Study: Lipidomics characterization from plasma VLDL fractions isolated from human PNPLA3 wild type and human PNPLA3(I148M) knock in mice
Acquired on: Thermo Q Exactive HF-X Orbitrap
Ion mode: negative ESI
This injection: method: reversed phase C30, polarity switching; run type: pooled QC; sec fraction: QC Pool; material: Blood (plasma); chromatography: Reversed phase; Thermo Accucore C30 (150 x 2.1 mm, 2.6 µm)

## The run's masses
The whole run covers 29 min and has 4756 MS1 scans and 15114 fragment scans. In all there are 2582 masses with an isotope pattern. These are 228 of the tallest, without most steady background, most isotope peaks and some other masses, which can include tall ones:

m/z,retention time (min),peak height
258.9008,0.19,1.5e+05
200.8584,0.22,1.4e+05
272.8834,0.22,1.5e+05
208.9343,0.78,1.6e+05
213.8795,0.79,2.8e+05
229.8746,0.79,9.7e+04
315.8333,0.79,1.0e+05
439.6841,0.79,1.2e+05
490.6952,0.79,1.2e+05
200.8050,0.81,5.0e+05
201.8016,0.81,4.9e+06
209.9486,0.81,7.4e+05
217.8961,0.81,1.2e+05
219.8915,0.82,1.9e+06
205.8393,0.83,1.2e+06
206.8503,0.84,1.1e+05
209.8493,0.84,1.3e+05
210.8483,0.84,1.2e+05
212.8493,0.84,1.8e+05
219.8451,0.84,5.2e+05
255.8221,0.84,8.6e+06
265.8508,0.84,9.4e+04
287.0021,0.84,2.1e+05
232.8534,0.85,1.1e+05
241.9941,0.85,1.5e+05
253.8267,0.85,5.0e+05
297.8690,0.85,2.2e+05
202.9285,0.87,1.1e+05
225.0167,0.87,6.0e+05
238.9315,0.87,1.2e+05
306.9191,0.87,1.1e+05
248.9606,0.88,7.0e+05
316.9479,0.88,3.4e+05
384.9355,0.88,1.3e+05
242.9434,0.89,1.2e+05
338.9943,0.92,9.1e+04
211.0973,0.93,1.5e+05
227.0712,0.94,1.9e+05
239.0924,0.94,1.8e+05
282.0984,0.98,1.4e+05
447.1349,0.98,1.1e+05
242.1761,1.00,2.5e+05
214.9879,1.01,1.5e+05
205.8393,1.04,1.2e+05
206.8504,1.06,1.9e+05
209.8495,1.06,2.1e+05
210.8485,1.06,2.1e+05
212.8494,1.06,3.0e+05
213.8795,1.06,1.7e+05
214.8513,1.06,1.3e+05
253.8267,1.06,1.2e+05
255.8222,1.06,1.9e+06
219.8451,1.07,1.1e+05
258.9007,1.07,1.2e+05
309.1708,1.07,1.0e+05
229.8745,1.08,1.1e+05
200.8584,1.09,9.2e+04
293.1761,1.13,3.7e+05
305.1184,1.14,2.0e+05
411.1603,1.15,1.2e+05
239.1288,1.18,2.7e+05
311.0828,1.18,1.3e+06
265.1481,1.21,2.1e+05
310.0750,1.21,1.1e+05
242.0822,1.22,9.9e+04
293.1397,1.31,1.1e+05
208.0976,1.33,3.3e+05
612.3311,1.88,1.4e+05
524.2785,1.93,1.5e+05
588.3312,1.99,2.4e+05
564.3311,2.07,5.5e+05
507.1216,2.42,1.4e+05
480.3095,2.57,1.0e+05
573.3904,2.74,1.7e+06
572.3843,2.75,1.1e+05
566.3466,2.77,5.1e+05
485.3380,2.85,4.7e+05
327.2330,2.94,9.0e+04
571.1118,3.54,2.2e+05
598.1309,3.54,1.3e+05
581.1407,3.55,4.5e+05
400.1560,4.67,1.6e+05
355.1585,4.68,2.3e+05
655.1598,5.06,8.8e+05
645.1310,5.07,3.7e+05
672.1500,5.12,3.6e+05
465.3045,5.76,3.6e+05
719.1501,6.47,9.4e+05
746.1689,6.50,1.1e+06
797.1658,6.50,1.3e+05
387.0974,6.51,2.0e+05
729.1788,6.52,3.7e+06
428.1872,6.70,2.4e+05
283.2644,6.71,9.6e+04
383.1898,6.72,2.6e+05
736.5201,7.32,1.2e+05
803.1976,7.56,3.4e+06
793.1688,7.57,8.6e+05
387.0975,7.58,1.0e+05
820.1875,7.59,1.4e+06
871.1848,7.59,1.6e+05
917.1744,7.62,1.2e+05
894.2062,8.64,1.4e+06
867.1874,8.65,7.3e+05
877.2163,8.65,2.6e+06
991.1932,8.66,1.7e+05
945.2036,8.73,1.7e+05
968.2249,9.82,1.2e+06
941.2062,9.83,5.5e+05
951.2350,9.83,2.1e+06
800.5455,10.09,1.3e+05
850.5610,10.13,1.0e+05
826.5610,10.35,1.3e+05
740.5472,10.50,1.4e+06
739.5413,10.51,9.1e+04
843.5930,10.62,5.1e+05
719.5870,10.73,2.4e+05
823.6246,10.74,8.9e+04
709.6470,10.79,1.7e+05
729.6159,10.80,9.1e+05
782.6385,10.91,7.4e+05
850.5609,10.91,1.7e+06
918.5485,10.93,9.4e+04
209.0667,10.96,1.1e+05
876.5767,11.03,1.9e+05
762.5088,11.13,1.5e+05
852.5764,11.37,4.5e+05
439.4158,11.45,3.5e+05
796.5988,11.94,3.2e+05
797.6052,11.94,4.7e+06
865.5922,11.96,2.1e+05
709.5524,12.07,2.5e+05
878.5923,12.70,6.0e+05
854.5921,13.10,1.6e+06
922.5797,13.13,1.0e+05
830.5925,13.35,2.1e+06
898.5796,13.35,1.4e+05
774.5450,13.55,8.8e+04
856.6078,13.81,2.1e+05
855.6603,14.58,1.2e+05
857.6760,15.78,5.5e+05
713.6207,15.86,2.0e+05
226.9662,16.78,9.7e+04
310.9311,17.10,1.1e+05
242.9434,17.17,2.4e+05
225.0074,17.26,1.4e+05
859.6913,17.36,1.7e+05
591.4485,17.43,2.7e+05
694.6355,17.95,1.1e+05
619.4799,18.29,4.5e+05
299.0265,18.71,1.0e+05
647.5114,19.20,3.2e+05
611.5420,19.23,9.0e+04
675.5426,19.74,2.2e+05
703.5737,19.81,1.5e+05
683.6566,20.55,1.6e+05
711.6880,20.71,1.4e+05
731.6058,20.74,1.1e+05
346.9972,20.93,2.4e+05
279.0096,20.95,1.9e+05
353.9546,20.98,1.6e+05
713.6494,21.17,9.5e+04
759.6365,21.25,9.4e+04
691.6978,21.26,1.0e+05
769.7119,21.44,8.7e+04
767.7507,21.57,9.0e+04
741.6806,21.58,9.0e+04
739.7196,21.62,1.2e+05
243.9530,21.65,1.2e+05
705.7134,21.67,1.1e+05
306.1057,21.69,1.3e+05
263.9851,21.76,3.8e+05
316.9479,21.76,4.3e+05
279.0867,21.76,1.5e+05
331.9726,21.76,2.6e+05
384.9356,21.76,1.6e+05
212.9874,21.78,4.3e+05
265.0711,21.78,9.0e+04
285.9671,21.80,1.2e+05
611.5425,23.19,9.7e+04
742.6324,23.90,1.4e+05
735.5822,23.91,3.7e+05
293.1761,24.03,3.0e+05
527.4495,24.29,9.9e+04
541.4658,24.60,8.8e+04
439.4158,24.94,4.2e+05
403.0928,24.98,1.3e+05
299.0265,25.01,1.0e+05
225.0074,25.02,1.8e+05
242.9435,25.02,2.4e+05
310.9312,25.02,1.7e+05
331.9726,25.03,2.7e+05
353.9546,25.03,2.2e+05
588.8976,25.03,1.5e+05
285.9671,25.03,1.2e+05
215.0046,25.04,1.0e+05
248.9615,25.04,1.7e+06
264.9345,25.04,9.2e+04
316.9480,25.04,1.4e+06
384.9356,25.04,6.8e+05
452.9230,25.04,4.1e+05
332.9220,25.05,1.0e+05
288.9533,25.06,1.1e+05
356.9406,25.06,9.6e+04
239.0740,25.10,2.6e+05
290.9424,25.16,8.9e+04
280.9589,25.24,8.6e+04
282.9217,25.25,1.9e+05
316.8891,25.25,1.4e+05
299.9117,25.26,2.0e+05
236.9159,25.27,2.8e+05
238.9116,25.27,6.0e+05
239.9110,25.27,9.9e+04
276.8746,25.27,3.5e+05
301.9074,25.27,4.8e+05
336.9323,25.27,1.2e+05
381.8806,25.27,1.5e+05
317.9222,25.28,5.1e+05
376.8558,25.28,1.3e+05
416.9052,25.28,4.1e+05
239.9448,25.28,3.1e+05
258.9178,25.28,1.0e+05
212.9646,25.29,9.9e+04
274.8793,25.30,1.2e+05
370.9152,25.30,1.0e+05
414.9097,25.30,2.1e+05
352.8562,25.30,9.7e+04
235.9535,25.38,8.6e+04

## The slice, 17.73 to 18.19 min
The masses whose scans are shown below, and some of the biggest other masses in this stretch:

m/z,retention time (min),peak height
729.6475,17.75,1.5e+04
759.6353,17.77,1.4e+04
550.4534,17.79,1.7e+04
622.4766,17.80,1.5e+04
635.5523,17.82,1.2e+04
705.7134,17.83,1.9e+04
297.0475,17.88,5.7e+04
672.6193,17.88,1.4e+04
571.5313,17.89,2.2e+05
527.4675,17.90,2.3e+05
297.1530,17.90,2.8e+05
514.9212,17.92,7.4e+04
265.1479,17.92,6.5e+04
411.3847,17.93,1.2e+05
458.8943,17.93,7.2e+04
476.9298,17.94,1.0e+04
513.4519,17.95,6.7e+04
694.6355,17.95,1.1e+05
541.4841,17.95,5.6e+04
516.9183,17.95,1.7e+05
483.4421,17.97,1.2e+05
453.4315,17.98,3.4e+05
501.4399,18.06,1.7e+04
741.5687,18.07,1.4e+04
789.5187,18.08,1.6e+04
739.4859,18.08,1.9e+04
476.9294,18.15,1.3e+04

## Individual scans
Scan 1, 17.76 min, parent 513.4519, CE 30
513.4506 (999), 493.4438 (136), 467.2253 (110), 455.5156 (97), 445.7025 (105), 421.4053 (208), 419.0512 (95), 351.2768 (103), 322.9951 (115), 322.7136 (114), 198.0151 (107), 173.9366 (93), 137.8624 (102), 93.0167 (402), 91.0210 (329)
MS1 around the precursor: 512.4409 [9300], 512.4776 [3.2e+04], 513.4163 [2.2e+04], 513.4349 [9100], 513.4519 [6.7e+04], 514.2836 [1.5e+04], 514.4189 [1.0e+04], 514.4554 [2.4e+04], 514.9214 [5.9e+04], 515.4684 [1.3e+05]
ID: Ion formula probably C31H61O5-. Another ion of the same compound would help confirm this. Much of the strong signal is not assigned to this ion.

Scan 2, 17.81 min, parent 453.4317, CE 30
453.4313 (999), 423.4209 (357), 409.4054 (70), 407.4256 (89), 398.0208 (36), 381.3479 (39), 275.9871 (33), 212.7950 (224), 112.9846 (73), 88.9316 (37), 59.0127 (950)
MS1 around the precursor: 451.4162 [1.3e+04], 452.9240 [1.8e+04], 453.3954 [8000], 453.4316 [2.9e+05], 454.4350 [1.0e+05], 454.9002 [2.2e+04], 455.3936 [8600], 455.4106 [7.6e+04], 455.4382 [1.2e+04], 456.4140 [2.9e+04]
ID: Composition C29H57O3-; not identified further.

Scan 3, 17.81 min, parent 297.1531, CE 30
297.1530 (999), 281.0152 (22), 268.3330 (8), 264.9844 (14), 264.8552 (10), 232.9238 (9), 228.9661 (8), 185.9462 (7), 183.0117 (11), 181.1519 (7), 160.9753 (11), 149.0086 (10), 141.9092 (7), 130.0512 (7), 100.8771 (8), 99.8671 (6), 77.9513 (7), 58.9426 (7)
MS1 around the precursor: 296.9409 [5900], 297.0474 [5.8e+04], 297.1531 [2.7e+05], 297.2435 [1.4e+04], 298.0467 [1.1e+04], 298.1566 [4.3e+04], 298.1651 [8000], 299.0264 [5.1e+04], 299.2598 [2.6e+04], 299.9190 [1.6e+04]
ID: Ion formula probably C16H25O3S-. This spectrum alone may not be enough to confirm it.

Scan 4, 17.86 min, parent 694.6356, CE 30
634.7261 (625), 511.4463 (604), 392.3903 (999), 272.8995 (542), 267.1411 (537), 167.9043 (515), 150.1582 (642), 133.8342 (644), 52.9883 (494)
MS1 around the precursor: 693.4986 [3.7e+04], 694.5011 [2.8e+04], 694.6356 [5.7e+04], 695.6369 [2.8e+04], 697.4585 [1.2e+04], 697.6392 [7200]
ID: Ion formula probably C43H84NO5-. Much of the strong signal is not assigned to this ion.

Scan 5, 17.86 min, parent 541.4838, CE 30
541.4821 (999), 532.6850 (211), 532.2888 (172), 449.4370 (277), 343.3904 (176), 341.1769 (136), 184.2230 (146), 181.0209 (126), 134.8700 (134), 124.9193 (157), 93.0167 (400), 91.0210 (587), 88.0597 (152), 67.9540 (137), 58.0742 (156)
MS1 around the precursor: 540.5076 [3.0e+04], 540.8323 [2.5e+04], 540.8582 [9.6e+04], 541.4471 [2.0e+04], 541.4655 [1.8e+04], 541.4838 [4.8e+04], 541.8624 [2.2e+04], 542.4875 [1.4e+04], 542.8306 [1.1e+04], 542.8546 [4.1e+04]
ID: Composition C33H65O5-; not identified further. Another ion of the same compound would help confirm this. Much of the strong signal is not assigned to this ion. The spectrum may be mixed.

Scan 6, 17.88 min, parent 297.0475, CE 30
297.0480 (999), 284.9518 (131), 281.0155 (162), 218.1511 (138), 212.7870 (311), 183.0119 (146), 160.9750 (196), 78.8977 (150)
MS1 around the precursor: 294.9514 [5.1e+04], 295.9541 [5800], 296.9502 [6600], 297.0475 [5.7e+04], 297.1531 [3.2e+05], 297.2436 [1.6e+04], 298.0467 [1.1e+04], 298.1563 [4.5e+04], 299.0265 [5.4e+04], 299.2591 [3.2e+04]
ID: Likely inorganic or metal-containing ion. The spectrum may be mixed.

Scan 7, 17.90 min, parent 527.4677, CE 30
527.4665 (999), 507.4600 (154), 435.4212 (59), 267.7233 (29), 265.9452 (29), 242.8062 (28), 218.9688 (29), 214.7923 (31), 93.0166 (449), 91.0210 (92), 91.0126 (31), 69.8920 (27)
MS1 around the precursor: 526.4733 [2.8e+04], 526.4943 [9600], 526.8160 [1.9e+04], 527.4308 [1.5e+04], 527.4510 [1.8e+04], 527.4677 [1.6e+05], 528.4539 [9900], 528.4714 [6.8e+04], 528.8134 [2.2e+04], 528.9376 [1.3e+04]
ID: Ion formula probably C32H63O5-. Another ion of the same compound would help confirm this.

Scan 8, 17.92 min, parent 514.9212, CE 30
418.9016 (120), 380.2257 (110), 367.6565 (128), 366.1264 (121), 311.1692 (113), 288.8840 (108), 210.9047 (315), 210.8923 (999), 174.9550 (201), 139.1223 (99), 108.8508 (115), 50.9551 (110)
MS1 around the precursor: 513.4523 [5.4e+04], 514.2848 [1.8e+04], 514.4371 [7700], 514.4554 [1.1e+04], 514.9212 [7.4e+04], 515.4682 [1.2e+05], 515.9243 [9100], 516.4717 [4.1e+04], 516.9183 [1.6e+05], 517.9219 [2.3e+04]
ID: Likely inorganic or metal-containing ion.

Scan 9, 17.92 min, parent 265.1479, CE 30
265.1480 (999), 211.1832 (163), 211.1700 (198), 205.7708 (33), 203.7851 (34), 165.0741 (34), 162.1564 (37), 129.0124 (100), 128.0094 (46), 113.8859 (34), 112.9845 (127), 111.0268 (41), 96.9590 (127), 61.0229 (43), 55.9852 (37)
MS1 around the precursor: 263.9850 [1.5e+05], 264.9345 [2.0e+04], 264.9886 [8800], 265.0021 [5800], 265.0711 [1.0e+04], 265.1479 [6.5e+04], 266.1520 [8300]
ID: Composition C12H25O4S-; not identified further. This scan alone may not settle the call.

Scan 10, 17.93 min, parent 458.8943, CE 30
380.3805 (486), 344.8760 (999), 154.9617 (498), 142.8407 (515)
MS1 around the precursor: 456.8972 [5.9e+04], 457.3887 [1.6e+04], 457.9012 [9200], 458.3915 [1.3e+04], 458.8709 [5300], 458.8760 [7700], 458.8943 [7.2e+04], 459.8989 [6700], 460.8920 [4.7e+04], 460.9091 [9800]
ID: Likely inorganic or metal-containing ion.

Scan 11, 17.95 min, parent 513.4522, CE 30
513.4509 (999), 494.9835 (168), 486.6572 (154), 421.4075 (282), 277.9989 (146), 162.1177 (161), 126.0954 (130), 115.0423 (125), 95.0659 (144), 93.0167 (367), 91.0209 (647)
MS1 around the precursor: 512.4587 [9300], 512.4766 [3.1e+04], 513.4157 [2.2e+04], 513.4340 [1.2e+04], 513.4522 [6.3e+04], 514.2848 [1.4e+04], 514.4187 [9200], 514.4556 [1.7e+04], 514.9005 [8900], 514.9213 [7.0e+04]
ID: Ion formula probably C31H61O5-. Another ion of the same compound would help confirm this. Much of the strong signal is not assigned to this ion.

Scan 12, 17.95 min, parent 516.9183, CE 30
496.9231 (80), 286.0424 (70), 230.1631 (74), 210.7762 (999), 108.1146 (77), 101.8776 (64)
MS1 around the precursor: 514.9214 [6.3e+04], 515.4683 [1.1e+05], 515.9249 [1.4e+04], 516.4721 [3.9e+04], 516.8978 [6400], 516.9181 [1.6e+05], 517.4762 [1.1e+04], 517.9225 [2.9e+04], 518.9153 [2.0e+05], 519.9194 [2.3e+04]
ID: Likely inorganic or metal-containing ion.

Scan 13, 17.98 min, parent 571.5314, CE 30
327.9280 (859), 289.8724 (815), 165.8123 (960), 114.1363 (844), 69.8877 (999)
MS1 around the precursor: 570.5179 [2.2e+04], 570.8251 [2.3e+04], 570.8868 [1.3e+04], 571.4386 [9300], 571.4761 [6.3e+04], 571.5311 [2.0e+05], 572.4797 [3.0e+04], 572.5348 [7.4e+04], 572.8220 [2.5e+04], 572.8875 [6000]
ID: Likely inorganic or metal-containing ion.

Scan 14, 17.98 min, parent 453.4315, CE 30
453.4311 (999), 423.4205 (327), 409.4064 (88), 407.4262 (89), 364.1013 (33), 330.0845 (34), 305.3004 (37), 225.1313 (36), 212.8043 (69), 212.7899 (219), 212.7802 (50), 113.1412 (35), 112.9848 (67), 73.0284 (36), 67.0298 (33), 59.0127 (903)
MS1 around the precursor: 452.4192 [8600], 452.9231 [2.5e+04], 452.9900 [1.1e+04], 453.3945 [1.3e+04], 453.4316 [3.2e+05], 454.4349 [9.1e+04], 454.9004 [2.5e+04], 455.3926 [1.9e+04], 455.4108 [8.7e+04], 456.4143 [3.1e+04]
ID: Composition C29H57O3-; not identified further.

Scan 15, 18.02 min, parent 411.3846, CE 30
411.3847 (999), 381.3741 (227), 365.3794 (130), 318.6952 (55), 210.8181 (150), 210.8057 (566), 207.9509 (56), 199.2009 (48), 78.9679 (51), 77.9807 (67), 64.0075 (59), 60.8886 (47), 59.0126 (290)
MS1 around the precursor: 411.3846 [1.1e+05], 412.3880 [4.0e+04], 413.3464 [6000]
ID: Ion formula probably C26H51O3-.

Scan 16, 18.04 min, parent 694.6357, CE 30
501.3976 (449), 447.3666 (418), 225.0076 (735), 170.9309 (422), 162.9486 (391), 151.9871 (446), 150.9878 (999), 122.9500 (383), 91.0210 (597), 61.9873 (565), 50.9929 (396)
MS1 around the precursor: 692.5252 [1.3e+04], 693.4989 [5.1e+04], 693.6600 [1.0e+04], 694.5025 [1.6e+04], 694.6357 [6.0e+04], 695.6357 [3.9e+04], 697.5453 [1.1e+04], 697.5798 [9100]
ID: Ion formula probably C43H84NO5-. This scan alone may not settle the call. Much of the strong signal is not assigned to this ion.

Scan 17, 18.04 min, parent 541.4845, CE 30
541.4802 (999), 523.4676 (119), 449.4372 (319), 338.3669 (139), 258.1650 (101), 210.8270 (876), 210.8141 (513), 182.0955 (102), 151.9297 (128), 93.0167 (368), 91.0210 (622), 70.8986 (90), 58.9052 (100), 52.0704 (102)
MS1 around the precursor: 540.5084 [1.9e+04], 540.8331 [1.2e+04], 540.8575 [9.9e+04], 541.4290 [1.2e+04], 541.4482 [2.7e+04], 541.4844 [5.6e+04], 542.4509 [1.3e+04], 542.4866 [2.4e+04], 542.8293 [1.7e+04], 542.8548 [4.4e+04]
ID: Composition C33H65O5-; not identified further. Another ion of the same compound would help confirm this. Much of the strong signal is not assigned to this ion.

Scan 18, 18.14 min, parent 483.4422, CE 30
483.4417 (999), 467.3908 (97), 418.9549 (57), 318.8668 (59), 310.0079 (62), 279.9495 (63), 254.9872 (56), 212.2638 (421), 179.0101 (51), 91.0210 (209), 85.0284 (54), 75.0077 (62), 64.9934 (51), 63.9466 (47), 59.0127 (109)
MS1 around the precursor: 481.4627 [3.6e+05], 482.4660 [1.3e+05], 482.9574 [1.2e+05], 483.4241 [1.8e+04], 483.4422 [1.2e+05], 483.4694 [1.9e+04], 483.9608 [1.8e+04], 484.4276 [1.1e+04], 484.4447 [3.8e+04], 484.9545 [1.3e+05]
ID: Ion formula probably C30H59O4-. The spectrum may be mixed.

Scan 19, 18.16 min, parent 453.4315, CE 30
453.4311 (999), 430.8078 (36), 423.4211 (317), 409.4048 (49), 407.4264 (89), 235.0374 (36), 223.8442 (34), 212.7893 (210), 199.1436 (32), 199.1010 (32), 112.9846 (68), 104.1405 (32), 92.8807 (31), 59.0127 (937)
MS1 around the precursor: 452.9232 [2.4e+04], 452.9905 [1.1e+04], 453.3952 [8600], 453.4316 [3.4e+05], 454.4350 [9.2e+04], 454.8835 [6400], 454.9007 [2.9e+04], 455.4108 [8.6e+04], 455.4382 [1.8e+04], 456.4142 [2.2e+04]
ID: Composition C29H57O3-; not identified further.

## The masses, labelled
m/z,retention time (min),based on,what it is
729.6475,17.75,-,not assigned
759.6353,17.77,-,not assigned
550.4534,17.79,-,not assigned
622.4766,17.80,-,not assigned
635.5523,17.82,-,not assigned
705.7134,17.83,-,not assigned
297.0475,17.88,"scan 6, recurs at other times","probably an inorganic or metal-containing ion (perhaps background, or a peak's tail)"
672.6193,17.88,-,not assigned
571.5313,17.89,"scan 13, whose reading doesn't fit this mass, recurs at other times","not assigned (perhaps background, or a peak's tail)"
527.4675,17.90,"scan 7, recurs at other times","tentatively C32H63O5- (perhaps background, or a peak's tail)"
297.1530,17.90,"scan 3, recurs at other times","tentatively C16H25O3S- (perhaps background, or a peak's tail)"
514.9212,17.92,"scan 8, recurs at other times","probably an inorganic or metal-containing ion (perhaps background, or a peak's tail)"
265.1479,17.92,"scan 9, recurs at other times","probably C12H25O4S- (perhaps background, or a peak's tail)"
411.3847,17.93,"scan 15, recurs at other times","tentatively C26H51O3- (perhaps background, or a peak's tail)"
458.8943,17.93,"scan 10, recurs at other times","probably an inorganic or metal-containing ion (perhaps background, or a peak's tail)"
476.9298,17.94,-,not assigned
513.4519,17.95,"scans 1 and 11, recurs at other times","tentatively C31H61O5- (the spectrum may be mixed) (perhaps background, or a peak's tail)"
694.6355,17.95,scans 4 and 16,tentatively C43H84NO5- (the spectrum may be mixed)
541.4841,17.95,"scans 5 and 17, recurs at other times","probably C33H65O5- (the spectrum may be mixed) (perhaps background, or a peak's tail)"
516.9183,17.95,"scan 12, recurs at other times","probably an inorganic or metal-containing ion (perhaps background, or a peak's tail)"
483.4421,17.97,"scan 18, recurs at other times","tentatively C30H59O4- (the spectrum may be mixed) (perhaps background, or a peak's tail)"
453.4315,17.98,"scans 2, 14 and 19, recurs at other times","probably C29H57O3- (perhaps background, or a peak's tail)"
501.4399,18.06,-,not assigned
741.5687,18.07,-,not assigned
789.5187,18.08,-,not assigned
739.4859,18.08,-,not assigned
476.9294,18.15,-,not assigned